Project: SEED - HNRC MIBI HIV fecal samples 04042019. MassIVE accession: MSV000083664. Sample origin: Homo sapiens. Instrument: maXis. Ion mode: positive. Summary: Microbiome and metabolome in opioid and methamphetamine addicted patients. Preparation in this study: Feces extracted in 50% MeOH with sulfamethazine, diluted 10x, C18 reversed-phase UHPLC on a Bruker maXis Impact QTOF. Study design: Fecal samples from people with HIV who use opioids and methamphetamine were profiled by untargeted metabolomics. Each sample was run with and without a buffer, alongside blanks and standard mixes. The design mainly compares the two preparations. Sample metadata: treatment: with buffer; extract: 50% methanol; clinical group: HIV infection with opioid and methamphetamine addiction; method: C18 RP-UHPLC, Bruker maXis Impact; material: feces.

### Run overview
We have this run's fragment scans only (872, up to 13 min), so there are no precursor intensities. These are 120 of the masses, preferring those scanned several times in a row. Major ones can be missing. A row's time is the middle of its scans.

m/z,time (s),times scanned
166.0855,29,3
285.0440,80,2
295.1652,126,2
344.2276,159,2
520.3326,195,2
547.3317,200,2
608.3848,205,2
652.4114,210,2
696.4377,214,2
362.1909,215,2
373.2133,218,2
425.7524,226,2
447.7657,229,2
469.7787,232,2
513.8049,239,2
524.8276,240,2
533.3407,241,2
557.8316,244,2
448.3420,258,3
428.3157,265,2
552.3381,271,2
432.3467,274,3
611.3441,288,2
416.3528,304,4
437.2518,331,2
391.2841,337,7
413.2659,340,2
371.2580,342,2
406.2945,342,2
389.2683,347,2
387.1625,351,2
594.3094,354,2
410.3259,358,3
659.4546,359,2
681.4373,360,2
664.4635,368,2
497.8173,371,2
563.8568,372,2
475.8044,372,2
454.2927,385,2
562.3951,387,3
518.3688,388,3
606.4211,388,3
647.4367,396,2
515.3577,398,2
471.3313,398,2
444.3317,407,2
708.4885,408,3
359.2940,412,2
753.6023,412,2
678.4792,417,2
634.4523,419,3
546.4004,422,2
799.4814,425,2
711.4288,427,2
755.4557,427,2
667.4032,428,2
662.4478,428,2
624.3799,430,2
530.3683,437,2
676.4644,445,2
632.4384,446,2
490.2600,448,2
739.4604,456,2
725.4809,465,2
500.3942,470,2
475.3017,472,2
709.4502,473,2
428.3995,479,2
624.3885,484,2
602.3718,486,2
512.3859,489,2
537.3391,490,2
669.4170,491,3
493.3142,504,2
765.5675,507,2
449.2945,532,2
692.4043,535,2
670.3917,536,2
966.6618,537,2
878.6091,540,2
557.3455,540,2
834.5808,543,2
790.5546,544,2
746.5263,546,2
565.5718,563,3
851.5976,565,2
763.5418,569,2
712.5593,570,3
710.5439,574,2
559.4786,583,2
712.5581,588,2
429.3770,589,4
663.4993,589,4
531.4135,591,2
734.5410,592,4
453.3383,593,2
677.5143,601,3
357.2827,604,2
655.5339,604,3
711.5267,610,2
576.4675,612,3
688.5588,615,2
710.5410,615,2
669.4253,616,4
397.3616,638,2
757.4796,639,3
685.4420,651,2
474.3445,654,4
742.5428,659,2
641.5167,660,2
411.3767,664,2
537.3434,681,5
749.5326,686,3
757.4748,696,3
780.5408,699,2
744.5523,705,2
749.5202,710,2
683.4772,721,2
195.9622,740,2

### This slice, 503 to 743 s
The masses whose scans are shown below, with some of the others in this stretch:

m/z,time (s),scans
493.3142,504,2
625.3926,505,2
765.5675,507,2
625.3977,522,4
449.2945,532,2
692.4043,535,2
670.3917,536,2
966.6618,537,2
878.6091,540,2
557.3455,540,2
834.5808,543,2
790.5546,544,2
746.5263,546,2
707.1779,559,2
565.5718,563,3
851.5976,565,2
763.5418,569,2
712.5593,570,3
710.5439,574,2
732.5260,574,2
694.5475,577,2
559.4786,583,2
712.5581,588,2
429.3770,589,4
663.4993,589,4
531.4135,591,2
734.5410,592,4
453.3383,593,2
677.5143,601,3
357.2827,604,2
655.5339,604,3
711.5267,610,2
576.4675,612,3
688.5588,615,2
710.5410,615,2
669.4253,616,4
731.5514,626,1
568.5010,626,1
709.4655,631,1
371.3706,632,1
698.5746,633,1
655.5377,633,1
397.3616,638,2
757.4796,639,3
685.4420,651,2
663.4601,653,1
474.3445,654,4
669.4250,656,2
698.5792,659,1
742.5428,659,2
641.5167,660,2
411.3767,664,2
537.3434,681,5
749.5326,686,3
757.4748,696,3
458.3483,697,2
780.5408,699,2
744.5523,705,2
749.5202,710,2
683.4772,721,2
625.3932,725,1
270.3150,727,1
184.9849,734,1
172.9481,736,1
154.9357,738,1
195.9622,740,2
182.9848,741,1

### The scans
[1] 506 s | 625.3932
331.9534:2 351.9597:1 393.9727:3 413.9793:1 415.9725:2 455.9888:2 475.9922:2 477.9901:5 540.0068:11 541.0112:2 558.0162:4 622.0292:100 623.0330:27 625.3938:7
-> Ion formula probably C34H57O10+. This spectrum alone may not be enough to confirm it. Some main peaks are unassigned, so the spectrum may be mixed.

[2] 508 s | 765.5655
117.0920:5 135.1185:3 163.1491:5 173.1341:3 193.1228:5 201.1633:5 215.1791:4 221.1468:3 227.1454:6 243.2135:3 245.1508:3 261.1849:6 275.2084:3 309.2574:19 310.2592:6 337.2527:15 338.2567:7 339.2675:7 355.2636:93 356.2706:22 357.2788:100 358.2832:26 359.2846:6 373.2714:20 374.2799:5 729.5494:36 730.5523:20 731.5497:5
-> Ion formula probably C48H77O7+. Estimated probability 0.51.
Chance of each structure for C48H76O7 [M+H]+:
- CC(CCC(=O)OC1CCC2(C)C(CCC3C2CC(O)C2(C)C(C(C)CCC(=O)O)CCC32)C1)C1CCC2C3CCC4CC(O)CCC4(C)C3CC(=O)C12C, p=28%
- other, p=72%
Annotated peaks:
- m/z 730.5523 C48H74O5+•
- m/z 373.2714 C24H37O3+
- m/z 357.2788 C24H37O2+
- m/z 356.2706 C24H36O2+•
- m/z 339.2675 C24H35O+
- m/z 337.2527 C24H33O+
- m/z 309.2574 C23H33+
- m/z 261.1849 C17H25O2+
- m/z 201.1633 C15H21+

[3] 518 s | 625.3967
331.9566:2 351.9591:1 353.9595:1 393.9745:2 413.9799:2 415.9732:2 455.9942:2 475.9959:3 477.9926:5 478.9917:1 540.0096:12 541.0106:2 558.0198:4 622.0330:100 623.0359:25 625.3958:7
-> Ion formula probably C34H57O10+. This spectrum alone may not be enough to confirm it. Some main peaks are unassigned, so the spectrum may be mixed.

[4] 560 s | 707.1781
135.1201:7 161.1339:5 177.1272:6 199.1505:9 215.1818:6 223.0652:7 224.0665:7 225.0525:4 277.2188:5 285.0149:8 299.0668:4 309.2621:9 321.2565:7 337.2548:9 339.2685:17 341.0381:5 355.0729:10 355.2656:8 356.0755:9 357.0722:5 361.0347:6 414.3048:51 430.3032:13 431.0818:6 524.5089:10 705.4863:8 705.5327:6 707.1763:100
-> Ion formula probably C30H36NaO18+. A better scan would help confirm this.

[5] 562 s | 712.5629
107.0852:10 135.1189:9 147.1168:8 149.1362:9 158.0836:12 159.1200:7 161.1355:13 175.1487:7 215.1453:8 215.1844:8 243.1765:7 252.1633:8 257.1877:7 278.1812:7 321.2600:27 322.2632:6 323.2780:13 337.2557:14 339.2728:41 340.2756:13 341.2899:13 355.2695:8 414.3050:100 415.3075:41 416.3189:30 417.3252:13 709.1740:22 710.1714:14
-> By mass alone: 147.1168 C11H15+, 107.0852 C8H11+.

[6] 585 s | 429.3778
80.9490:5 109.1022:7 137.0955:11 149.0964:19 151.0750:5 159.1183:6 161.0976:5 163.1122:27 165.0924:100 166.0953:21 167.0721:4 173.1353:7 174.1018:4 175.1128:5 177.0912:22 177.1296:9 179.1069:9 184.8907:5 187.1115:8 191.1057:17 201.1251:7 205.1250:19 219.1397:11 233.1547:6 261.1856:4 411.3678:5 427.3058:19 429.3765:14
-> By mass alone: 151.0750 C9H11O2+, 137.0955 C9H13O+.

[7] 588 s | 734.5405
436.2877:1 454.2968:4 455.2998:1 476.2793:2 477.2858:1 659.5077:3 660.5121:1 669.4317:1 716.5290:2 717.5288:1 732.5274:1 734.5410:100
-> Neutral losses: H2O to 716.5290, C2H5NO2 to 659.5077.

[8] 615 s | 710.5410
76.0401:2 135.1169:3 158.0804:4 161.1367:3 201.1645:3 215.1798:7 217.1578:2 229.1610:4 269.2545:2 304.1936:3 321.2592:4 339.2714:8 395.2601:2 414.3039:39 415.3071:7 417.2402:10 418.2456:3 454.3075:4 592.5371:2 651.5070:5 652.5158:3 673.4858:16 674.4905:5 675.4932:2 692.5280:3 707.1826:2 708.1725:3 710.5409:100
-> By mass alone: 158.0804 C7H12NO3+, 135.1169 C10H15+.

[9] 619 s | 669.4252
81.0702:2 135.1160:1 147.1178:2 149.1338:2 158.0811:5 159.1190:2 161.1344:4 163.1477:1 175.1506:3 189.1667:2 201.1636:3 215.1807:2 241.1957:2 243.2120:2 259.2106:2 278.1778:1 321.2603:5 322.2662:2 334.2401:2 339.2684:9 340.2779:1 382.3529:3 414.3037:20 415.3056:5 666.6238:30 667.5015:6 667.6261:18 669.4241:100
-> By mass alone: 158.0811 C7H12NO3+, 81.0702 C6H9+.

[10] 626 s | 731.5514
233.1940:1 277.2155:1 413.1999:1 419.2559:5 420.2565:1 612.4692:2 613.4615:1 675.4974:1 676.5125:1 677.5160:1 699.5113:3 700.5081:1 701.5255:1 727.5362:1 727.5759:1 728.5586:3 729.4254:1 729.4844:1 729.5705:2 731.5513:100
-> Neutral losses: CH5N to 700.5081, 3 H2O to 677.5160.

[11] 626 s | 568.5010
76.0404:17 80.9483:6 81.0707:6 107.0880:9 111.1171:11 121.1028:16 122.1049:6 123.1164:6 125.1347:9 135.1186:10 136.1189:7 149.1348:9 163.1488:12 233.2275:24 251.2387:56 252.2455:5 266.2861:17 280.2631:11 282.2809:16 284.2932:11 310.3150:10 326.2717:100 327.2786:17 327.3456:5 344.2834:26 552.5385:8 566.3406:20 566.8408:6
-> By mass alone: 123.1164 C9H15+.

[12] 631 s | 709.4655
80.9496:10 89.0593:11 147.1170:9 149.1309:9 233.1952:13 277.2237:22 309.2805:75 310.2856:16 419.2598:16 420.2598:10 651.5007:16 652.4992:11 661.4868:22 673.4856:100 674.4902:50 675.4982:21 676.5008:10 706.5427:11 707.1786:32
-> Neutral losses: HCl to 673.4856. By mass alone: 89.0593 C4H9O2+.

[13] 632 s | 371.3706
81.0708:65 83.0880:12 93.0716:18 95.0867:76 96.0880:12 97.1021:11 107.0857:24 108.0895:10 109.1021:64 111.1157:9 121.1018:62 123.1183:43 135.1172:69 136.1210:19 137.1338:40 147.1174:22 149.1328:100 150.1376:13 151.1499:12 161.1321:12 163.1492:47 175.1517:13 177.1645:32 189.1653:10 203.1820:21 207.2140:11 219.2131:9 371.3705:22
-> By mass alone: 161.1321 C12H17+, 107.0857 C8H11+.

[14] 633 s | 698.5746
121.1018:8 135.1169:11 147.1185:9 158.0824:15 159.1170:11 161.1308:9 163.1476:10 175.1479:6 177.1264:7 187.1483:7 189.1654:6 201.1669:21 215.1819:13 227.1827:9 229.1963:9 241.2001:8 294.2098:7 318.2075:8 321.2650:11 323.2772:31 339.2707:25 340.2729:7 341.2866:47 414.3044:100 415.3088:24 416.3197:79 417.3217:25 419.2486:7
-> By mass alone: 163.1476 C12H19+, 135.1169 C10H15+.

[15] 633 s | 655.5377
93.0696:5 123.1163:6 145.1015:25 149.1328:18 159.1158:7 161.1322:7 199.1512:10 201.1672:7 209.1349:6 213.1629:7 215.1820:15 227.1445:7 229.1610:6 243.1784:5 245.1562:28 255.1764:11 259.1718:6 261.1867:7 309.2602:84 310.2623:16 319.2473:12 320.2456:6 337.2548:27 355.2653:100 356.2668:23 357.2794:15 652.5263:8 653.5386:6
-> By mass alone: 161.1322 C12H17+, 159.1158 C12H15+, 123.1163 C9H15+, 93.0696 C7H9+.

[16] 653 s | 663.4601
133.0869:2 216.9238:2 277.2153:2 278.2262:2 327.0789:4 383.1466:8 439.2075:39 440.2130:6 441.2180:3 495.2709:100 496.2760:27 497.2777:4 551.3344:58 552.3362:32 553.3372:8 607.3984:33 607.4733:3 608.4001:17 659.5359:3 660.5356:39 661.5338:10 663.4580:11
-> Candidate ion formulas, none certain: C35H68O9P+, score 0.27.

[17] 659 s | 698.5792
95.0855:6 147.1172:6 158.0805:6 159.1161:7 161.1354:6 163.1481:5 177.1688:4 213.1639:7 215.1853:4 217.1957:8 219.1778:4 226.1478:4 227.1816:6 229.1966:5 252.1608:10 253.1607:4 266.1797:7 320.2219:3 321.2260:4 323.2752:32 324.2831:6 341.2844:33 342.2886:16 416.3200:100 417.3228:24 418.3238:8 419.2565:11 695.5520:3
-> By mass alone: 159.1161 C12H15+, 158.0805 C7H12NO3+, 95.0855 C7H11+.

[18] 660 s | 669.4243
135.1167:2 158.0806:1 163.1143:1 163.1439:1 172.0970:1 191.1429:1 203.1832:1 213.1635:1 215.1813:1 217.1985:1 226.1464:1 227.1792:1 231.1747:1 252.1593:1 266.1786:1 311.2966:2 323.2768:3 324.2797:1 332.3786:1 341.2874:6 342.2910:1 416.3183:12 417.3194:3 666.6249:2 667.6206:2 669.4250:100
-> By mass alone: 163.1439 C7H19N2O2+, 158.0806 C7H12NO3+, 135.1167 C10H15+.

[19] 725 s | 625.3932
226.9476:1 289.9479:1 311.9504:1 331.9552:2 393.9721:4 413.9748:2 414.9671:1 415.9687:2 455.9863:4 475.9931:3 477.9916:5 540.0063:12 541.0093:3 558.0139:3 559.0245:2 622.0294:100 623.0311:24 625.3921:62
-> Ion formula probably C32H58NaO10+. This ion alone may not settle the call. Some main peaks are unassigned, so the spectrum may be mixed.

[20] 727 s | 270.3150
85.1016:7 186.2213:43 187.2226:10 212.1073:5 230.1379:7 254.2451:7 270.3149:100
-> The ion is C18H40N+. Estimated probability 0.99. Class: Organonitrogen compounds.
Annotated peaks:
- m/z 270.3149 C18H40N+ precursor
- m/z 186.2213 C12H28N+ (C6H12 lost)
- m/z 85.1016 C6H13+ (C12H27N lost)

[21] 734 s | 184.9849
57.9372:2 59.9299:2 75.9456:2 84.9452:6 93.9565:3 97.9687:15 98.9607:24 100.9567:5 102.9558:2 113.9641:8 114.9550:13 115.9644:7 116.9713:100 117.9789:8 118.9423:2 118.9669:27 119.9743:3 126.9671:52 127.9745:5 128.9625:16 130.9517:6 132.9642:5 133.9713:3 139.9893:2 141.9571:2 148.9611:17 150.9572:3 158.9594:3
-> Likely inorganic or metal-containing ion. Estimated probability 0.80.

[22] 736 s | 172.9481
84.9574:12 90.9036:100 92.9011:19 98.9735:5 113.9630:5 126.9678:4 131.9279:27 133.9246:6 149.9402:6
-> Likely inorganic or metal-containing ion. Estimated probability 0.80.

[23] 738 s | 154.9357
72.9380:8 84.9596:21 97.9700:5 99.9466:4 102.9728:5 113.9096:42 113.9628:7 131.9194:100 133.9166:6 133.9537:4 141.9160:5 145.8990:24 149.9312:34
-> Likely inorganic or metal-containing ion. Estimated probability 0.80.

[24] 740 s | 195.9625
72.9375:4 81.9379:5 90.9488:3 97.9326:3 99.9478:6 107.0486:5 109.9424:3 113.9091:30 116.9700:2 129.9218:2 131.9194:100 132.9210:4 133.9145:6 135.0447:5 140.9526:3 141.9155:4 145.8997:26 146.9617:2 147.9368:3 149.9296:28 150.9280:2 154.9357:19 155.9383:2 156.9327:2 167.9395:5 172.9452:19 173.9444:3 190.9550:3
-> Likely inorganic or metal-containing ion. Estimated probability 0.80.

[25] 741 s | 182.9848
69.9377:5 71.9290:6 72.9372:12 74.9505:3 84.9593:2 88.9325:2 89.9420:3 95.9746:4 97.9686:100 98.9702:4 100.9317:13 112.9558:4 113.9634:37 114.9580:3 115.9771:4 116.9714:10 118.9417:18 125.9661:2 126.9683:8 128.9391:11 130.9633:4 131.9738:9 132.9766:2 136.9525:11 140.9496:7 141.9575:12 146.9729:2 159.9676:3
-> Likely inorganic or metal-containing ion. Estimated probability 0.80.

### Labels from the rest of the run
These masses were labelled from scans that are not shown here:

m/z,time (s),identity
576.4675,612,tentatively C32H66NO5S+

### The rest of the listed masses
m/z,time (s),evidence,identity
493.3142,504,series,"probably an ethoxylated polymer, one of a series 44.026 Da apart in neutral mass"
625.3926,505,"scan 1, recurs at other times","tentatively C34H57O10+ (the spectrum may be mixed) (perhaps background, or a peak's tail)"
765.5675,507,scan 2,tentatively C48H77O7+
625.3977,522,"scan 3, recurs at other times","tentatively C34H57O10+ (the spectrum may be mixed) (perhaps background, or a peak's tail)"
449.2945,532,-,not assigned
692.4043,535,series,"probably an ethoxylated polymer, one of a series 44.026 Da apart in neutral mass"
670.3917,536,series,"probably an ethoxylated polymer, one of a series 44.026 Da apart in neutral mass"
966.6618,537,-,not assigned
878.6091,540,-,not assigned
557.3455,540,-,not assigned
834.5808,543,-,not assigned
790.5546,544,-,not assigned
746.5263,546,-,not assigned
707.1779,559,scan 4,tentatively C30H36NaO18+
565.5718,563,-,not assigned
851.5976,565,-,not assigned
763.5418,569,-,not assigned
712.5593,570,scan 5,not assigned
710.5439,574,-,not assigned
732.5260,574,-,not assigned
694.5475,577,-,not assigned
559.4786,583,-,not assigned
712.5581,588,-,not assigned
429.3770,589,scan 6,not assigned
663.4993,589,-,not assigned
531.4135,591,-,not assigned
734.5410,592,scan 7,not assigned
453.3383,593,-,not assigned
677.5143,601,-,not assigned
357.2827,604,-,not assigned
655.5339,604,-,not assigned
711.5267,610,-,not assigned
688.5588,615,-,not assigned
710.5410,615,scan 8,not assigned
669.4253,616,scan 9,not assigned
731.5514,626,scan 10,not assigned
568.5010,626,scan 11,not assigned
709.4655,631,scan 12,not assigned
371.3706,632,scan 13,not assigned
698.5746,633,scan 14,not assigned
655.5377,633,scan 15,not assigned
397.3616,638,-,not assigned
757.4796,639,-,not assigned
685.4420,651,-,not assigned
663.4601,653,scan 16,not assigned
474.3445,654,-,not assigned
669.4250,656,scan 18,not assigned
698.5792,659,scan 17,not assigned
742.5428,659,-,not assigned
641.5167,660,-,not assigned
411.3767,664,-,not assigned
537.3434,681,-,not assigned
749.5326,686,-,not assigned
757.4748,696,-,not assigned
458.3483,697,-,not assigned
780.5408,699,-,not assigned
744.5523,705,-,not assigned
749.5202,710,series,"probably an ethoxylated polymer, one of a series 44.026 Da apart in neutral mass"
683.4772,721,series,"probably an ethoxylated polymer, one of a series 44.026 Da apart in neutral mass"
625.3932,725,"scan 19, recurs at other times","tentatively C32H58NaO10+ (the spectrum may be mixed) (perhaps background, or a peak's tail)"
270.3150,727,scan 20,C18H40N+
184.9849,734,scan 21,probably an inorganic or metal-containing ion
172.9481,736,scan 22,probably an inorganic or metal-containing ion
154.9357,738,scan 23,probably an inorganic or metal-containing ion
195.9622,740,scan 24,probably an inorganic or metal-containing ion
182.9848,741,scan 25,probably an inorganic or metal-containing ion